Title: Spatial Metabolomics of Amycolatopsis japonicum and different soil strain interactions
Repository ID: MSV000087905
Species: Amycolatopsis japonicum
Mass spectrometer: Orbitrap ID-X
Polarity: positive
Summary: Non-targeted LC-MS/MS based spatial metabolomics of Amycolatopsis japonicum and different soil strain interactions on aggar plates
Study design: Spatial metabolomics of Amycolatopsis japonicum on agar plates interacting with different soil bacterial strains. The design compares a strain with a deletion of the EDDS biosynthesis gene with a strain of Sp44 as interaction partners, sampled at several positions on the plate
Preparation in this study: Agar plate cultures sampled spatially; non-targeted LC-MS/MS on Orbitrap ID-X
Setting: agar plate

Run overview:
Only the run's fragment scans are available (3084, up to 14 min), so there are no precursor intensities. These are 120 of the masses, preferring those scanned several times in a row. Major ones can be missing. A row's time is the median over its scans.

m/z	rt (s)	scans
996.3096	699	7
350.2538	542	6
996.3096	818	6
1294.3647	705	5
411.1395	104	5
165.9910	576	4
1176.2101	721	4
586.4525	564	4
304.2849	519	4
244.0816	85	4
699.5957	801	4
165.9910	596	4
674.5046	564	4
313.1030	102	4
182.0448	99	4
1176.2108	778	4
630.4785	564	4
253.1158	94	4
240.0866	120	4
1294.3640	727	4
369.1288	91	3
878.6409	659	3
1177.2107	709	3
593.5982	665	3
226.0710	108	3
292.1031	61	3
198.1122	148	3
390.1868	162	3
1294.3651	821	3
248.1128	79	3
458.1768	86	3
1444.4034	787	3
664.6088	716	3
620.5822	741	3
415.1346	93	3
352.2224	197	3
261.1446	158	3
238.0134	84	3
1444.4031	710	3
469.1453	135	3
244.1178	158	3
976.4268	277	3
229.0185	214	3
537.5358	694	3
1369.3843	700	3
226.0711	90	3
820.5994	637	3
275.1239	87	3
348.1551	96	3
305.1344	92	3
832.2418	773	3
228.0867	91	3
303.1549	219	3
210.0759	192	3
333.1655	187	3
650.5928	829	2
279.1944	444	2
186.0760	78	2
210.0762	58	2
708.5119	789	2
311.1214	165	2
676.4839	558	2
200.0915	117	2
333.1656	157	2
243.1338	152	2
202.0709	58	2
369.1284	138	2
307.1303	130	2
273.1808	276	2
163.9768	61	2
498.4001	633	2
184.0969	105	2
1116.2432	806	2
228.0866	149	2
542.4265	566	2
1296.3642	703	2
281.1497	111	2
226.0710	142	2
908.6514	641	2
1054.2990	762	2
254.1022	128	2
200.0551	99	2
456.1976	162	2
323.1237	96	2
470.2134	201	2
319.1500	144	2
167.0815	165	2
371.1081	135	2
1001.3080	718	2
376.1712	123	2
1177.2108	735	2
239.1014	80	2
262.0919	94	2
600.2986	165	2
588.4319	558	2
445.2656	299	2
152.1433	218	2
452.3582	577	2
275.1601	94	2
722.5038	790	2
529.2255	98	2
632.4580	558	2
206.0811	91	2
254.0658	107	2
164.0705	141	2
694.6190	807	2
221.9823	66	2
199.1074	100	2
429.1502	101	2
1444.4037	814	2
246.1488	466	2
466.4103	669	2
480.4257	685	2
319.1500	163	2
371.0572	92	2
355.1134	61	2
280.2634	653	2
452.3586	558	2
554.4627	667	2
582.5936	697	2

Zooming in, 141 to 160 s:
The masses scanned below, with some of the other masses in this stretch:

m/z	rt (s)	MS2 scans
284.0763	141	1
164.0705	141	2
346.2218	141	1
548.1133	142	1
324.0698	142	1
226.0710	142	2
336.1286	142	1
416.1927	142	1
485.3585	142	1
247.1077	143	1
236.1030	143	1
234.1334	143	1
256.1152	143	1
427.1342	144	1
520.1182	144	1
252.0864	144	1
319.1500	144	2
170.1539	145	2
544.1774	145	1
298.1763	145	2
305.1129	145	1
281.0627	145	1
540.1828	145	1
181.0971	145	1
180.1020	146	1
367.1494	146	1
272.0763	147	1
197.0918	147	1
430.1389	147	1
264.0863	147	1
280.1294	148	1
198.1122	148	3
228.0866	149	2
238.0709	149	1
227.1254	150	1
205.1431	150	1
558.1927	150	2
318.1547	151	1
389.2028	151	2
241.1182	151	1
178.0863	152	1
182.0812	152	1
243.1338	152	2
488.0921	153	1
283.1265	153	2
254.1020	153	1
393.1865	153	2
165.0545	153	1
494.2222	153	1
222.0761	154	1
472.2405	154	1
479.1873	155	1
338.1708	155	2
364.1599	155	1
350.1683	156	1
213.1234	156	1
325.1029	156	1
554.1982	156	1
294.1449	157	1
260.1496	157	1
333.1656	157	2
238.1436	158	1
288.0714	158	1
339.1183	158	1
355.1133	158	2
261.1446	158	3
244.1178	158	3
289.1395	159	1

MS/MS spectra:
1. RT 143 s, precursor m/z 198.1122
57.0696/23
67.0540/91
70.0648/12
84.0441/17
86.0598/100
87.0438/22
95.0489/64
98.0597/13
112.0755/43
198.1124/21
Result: Composition C10H16NO3+; not identified further.

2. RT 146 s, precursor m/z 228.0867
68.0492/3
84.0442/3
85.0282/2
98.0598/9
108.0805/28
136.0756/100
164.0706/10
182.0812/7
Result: Composition C10H14NO5+; not identified further. Class: Carboxylic acids and derivatives.

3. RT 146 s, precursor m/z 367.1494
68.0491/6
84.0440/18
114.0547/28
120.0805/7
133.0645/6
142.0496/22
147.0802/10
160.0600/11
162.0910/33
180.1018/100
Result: By mass alone: 160.0600 C6H10NO4+, 142.0496 C6H8NO3+, 120.0805 C8H10N+, 114.0547 C5H8NO2+, 84.0440 C4H6NO+. Formula candidates: C17H23N2O7+, score 0.28.

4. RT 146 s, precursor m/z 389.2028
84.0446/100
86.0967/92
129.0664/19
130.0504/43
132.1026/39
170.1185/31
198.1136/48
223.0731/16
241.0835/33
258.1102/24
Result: Ion C16H29N4O7+, likely [M+H]+ of C16H28N4O7; structure open.
Candidates for C16H28N4O7 [M+H]+, with the chance of each:
  Glu-Gln-Leu, CC(C)CC(NC(=O)C(CCC(N)=O)NC(=O)C(N)CCC(=O)O)C(=O)O, p=13%
  other, p=87%

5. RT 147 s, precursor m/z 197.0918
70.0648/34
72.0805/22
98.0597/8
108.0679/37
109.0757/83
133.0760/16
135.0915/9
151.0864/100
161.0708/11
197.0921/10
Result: Ion C9H13N2O3+, likely [M+H]+ of C9H12N2O3; structure open. Class: Diazines.
Candidates for C9H12N2O3 [M+H]+, with the chance of each:
  2-hydroxy-2-methyl-3-(5-methylpyrazin-2-yl)propanoic acid, Cc1cnc(CC(C)(O)C(=O)O)cn1, p=11%
  other, p=89%

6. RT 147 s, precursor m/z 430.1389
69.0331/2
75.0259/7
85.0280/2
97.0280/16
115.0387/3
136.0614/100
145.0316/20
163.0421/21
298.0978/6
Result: Ion C16H24N5O7S+, likely [M+H]+ of C16H23N5O7S; structure open.
Candidates for C16H23N5O7S [M+H]+, with the chance of each:
  CSCC1OC(n2cnc3c(NC4OC(CO)C(O)C4O)ncnc32)C(O)C1O (in silico), p=20%
  other, p=80%

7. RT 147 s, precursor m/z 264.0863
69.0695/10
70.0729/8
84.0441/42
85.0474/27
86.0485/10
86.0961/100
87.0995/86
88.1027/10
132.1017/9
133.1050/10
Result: Tentative composition C13H14NO5+. This scan alone may not settle the call. Some main peaks are unassigned, so the spectrum may be mixed.

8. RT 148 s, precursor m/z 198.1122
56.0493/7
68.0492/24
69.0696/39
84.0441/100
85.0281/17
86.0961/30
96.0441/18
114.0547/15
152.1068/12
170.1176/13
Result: Composition C10H16NO3+; not identified further.

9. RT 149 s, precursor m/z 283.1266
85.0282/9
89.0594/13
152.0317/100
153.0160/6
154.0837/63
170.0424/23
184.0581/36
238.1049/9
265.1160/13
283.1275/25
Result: Losses from the precursor: H2O to 265.1160, C5H7NO3 to 154.0837. [M+Na]+ of C11H20N2O5; a weak lead is gamma-Glutamylleucine, CC(C)CC(NC(=O)CCC(N)C(=O)O)C(=O)O or something close to it.
Candidates for C11H20N2O5 [M+Na]+, with the chance of each:
  gamma-Glutamylleucine, CC(C)CC(NC(=O)CCC(N)C(=O)O)C(=O)O, p=14%
  gamma-Glu-Ile, CCC(C)C(NC(=O)CCC(N)C(=O)O)C(=O)O, p=5%
  other, p=81%

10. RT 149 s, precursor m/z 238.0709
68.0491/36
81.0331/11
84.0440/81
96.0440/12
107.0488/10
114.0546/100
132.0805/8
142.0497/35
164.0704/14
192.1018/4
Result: Composition C11H12NO5+; not identified further.

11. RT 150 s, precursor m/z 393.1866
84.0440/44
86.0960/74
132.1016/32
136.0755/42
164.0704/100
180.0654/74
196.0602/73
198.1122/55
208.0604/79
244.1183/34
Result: Ion C16H29N2O9+, likely [M+H]+ of C16H28N2O9; structure open.

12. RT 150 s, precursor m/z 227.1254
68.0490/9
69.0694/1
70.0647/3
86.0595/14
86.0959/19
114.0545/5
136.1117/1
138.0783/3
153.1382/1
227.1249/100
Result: By mass alone: 153.1382 C9H17N2+, 136.1117 C9H14N+, 86.0959 C5H12N+, 70.0647 C4H8N+, 68.0490 C4H6N+. Formula candidates: C8H15N6O2+, score 0.15.

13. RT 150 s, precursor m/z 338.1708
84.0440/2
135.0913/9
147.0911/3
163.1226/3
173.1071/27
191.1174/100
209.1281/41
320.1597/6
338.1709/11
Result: Composition C16H24N3O5+; not identified further.

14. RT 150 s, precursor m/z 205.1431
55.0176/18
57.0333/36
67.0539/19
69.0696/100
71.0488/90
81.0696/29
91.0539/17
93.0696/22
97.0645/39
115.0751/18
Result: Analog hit: 10-Hydroxydecanoic acid | O=C(O)CCCCCCCCCO | [M+H]+ | delta +15.9949 | +O. (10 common, 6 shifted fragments) That gives C10H20O4 ([M+H]+). The link is tentative.

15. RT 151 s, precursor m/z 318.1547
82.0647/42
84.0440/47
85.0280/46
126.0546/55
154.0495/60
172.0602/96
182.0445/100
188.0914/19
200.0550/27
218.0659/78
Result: Ion C14H24NO7+, likely [M+H]+ of C14H23NO7; structure open.

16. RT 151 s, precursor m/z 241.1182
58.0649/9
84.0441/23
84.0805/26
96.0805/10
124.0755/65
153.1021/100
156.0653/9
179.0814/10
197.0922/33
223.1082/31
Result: Ion C11H17N2O4+, likely [M+H]+ of C11H16N2O4; structure open.
Candidates for C11H16N2O4 [M+H]+, with the chance of each:
  Matsudipeptide A, CC1OOC(C)N2C(=O)C3CCCN3C(=O)C12, p=31%
  CC1(C)C(=O)N(CC2CO2)C(=O)N1CC1CO1, p=18%
  other, p=51%

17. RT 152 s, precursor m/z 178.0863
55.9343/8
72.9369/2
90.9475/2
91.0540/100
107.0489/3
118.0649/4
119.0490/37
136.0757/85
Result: Composition C10H12NO2+; not identified further.

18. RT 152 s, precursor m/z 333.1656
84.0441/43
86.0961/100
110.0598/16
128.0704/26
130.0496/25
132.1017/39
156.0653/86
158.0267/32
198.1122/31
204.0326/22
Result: Ion C14H25N2O7+, likely [M+H]+ of C14H24N2O7; structure open.

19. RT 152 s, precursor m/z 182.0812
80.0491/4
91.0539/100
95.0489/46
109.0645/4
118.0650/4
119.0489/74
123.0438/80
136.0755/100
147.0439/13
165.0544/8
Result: C9H11NO3, seen as [M+H]+. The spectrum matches Tyrosine, NC(Cc1ccc(O)cc1)C(=O)O (MSI level 2). Isomers are not excluded.

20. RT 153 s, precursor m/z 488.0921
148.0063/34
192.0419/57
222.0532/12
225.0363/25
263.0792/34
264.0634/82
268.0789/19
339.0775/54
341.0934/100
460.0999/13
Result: Unassigned.

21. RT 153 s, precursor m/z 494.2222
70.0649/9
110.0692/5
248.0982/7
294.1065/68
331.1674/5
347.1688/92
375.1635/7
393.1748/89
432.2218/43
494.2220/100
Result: Tentative composition C20H33N5NaO8+. This ion alone may not settle the call.

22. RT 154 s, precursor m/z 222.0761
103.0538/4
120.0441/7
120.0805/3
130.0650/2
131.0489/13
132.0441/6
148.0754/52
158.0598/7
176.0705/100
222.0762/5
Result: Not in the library, but it fragments like Indole-3-pyrubate (O=C(O)C(=O)Cc1c[nH]c2ccccc12) offset by +18.0106 = +H2O. 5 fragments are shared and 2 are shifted. Ion formula C11H12NO4+. The formula is firmer than the structure.

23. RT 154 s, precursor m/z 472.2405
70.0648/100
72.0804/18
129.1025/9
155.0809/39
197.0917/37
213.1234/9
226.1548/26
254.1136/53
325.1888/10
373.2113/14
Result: Ion C20H34N5O8+, likely [M+H]+ of C20H33N5O8; structure open. This scan alone may not settle the call.

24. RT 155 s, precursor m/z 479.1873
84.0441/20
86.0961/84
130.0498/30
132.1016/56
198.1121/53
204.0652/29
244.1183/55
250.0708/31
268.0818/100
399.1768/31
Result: By mass alone: 132.1016 C6H14NO2+, 130.0498 C5H8NO3+, 86.0961 C5H12N+, 84.0441 C4H6NO+. Formula candidates: C19H31N2O12+, score 0.83.

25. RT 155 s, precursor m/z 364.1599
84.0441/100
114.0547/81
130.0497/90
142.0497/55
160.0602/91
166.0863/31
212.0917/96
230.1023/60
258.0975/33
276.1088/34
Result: Ion C15H26NO9+, likely [M+H]+ of C15H25NO9; structure open.
Candidates for C15H25NO9 [M+H]+, with the chance of each:
  O=C(O)CCC(NC(=O)CCCCC(=O)OCCOCCO)C(=O)O (in silico), p=20%
  other, p=80%

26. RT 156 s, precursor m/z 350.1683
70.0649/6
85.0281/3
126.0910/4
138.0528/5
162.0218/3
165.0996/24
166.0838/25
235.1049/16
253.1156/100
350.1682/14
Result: Ion C15H25N3NaO5+, likely [M+Na]+ of C15H25N3O5; structure open.
Candidates for C15H25N3O5 [M+Na]+, with the chance of each:
  CC(=O)NCCCCC(NC(C)=O)C(=O)N1CCCC1C(=O)O (in silico), p=17%
  other, p=83%

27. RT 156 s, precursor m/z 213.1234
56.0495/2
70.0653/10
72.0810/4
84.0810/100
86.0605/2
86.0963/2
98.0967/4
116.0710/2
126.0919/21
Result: Losses from the precursor: C5H7NO3 to 84.0810. Ion C10H17N2O3+, likely [M+H]+ of C10H16N2O3; structure open.
Candidates, with the chance of each:
  Pro-Pro, O=C(O)C1CCCN1C(=O)C1CCCN1 as [M+H]+, p=10%
  N,N'-Diacetyl-lysine, CC(=O)NCCCCC(NC(C)=O)C(=O)O as [M+H-H2O]+, p=3%
  other, p=87%

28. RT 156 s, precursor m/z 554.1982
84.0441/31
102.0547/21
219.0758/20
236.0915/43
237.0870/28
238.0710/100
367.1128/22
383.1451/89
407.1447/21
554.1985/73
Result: By mass alone: 102.0547 C4H8NO2+, 84.0441 C4H6NO+. Formula candidates: C24H32N3O12+, score 0.10.

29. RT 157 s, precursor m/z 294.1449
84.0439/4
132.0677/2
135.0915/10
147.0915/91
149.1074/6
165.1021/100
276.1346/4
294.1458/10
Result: Tentative composition C14H20N3O4+.

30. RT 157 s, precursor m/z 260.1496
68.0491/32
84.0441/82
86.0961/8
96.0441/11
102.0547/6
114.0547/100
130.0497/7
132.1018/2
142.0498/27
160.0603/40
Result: Ion C12H22NO5+, likely [M+H]+ of C12H21NO5; structure open.

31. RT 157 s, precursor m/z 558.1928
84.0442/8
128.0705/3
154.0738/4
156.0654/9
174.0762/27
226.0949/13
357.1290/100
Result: By mass alone: 174.0762 C7H12NO4+, 156.0654 C7H10NO3+, 84.0442 C4H6NO+. Formula candidates: C23H32N3O13+, score 0.22.

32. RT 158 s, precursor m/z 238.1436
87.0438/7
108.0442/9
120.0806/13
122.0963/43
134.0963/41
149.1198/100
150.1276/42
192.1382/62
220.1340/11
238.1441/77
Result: Composition C13H20NO3+; not identified further.

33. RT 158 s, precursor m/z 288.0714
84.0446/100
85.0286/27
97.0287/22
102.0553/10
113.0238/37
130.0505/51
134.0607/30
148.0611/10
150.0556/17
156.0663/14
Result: Ion C11H14NO8+, likely [M+H]+ of C11H13NO8; structure open.

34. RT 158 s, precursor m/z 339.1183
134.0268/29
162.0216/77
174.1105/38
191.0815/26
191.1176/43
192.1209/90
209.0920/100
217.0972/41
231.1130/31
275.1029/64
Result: Losses from the precursor: CH2O2 + H2O to 275.1029. Ion C15H19N2O7+, likely [M+H]+ of C15H18N2O7; structure open.
Candidates for C15H18N2O7 [M+H]+, with the chance of each:
  COc1cc(N2C(=O)NC(CCC(=O)O)C2=O)cc(OC)c1OC, p=34%
  O=C(O)COCC(=O)Nc1cc(C(=O)O)ccc1N1CCOCC1 (in silico), p=3%
  other, p=63%

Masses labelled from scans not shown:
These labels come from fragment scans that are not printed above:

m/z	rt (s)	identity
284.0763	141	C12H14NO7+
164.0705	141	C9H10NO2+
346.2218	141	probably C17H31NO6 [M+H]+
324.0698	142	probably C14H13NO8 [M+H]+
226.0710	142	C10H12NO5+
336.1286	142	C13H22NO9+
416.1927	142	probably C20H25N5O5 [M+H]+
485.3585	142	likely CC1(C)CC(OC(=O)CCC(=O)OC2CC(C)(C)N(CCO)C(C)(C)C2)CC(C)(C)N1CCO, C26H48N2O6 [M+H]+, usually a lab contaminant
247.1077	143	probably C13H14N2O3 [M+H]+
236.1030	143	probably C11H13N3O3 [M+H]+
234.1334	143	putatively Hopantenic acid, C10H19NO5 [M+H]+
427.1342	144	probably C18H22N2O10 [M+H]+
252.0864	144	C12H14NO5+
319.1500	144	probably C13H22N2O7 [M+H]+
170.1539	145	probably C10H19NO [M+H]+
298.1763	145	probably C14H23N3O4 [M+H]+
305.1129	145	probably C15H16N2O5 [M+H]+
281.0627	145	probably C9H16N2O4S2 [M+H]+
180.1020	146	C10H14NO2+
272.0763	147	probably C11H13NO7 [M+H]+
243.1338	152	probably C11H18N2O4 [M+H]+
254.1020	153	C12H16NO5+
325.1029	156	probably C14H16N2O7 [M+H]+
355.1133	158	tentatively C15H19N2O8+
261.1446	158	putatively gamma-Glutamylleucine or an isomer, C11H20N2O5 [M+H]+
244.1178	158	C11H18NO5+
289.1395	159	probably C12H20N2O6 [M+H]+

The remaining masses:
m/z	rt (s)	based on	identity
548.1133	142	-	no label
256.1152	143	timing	probably [M+Na]+ of the molecule that gives 234.1334 (putatively Hopantenic acid)
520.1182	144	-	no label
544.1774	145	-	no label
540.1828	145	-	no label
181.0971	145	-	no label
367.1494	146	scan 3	no label
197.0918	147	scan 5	probably C9H12N2O3 [M+H]+
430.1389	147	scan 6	probably C16H23N5O7S [M+H]+
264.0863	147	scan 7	tentatively C13H14NO5+ (the spectrum may be mixed)
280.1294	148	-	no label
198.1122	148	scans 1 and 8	C10H16NO3+
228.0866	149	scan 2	C10H14NO5+
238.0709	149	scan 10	C11H12NO5+
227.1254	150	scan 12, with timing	probably [M+Na]+ of the molecule that gives 205.1431 (C10H20O4)
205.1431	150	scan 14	probably C10H20O4 [M+H]+
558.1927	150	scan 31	no label
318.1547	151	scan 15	probably C14H23NO7 [M+H]+
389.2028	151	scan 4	probably C16H28N4O7 [M+H]+
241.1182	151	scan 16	probably C11H16N2O4 [M+H]+
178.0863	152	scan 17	C10H12NO2+
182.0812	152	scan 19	putatively Tyrosine, C9H11NO3 [M+H]+
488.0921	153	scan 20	no label
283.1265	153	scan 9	tentatively gamma-Glutamylleucine or an isomer, C11H20N2O5 [M+Na]+
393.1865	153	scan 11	probably C16H28N2O9 [M+H]+
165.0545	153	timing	probably [M+H-NH3]+ of the molecule that gives 182.0812 (putatively Tyrosine)
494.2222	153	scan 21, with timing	probably [M+Na]+ of the molecule that gives 472.2405 (C20H33N5O8)
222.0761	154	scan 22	C11H12NO4+
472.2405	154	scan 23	probably C20H33N5O8 [M+H]+
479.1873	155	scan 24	no label
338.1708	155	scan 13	C16H24N3O5+
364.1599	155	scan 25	probably C15H25NO9 [M+H]+
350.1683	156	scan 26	probably C15H25N3O5 [M+Na]+
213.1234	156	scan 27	probably C10H16N2O3 [M+H]+
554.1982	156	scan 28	no label
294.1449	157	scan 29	tentatively C14H20N3O4+
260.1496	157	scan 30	probably C12H21NO5 [M+H]+
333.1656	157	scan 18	probably C14H24N2O7 [M+H]+
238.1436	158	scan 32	C13H20NO3+
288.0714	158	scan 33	probably C11H13NO8 [M+H]+
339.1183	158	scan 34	probably C15H18N2O7 [M+H]+

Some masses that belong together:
- At 143 s, 2 masses probably come from one molecule, putatively Hopantenic acid (C10H19NO5): 234.1334 [M+H]+ and 256.1152 [M+Na]+.
- At 150 s, 2 masses probably come from one molecule, C10H20O4: 205.1431 [M+H]+ and 227.1254 [M+Na]+.
- At 152 s, 2 masses probably come from one molecule, putatively Tyrosine (C9H11NO3): 182.0812 [M+H]+ and 165.0545 [M+H-NH3]+.
- At 154 s, 2 masses probably come from one molecule, C20H33N5O8: 472.2405 [M+H]+ and 494.2222 [M+Na]+.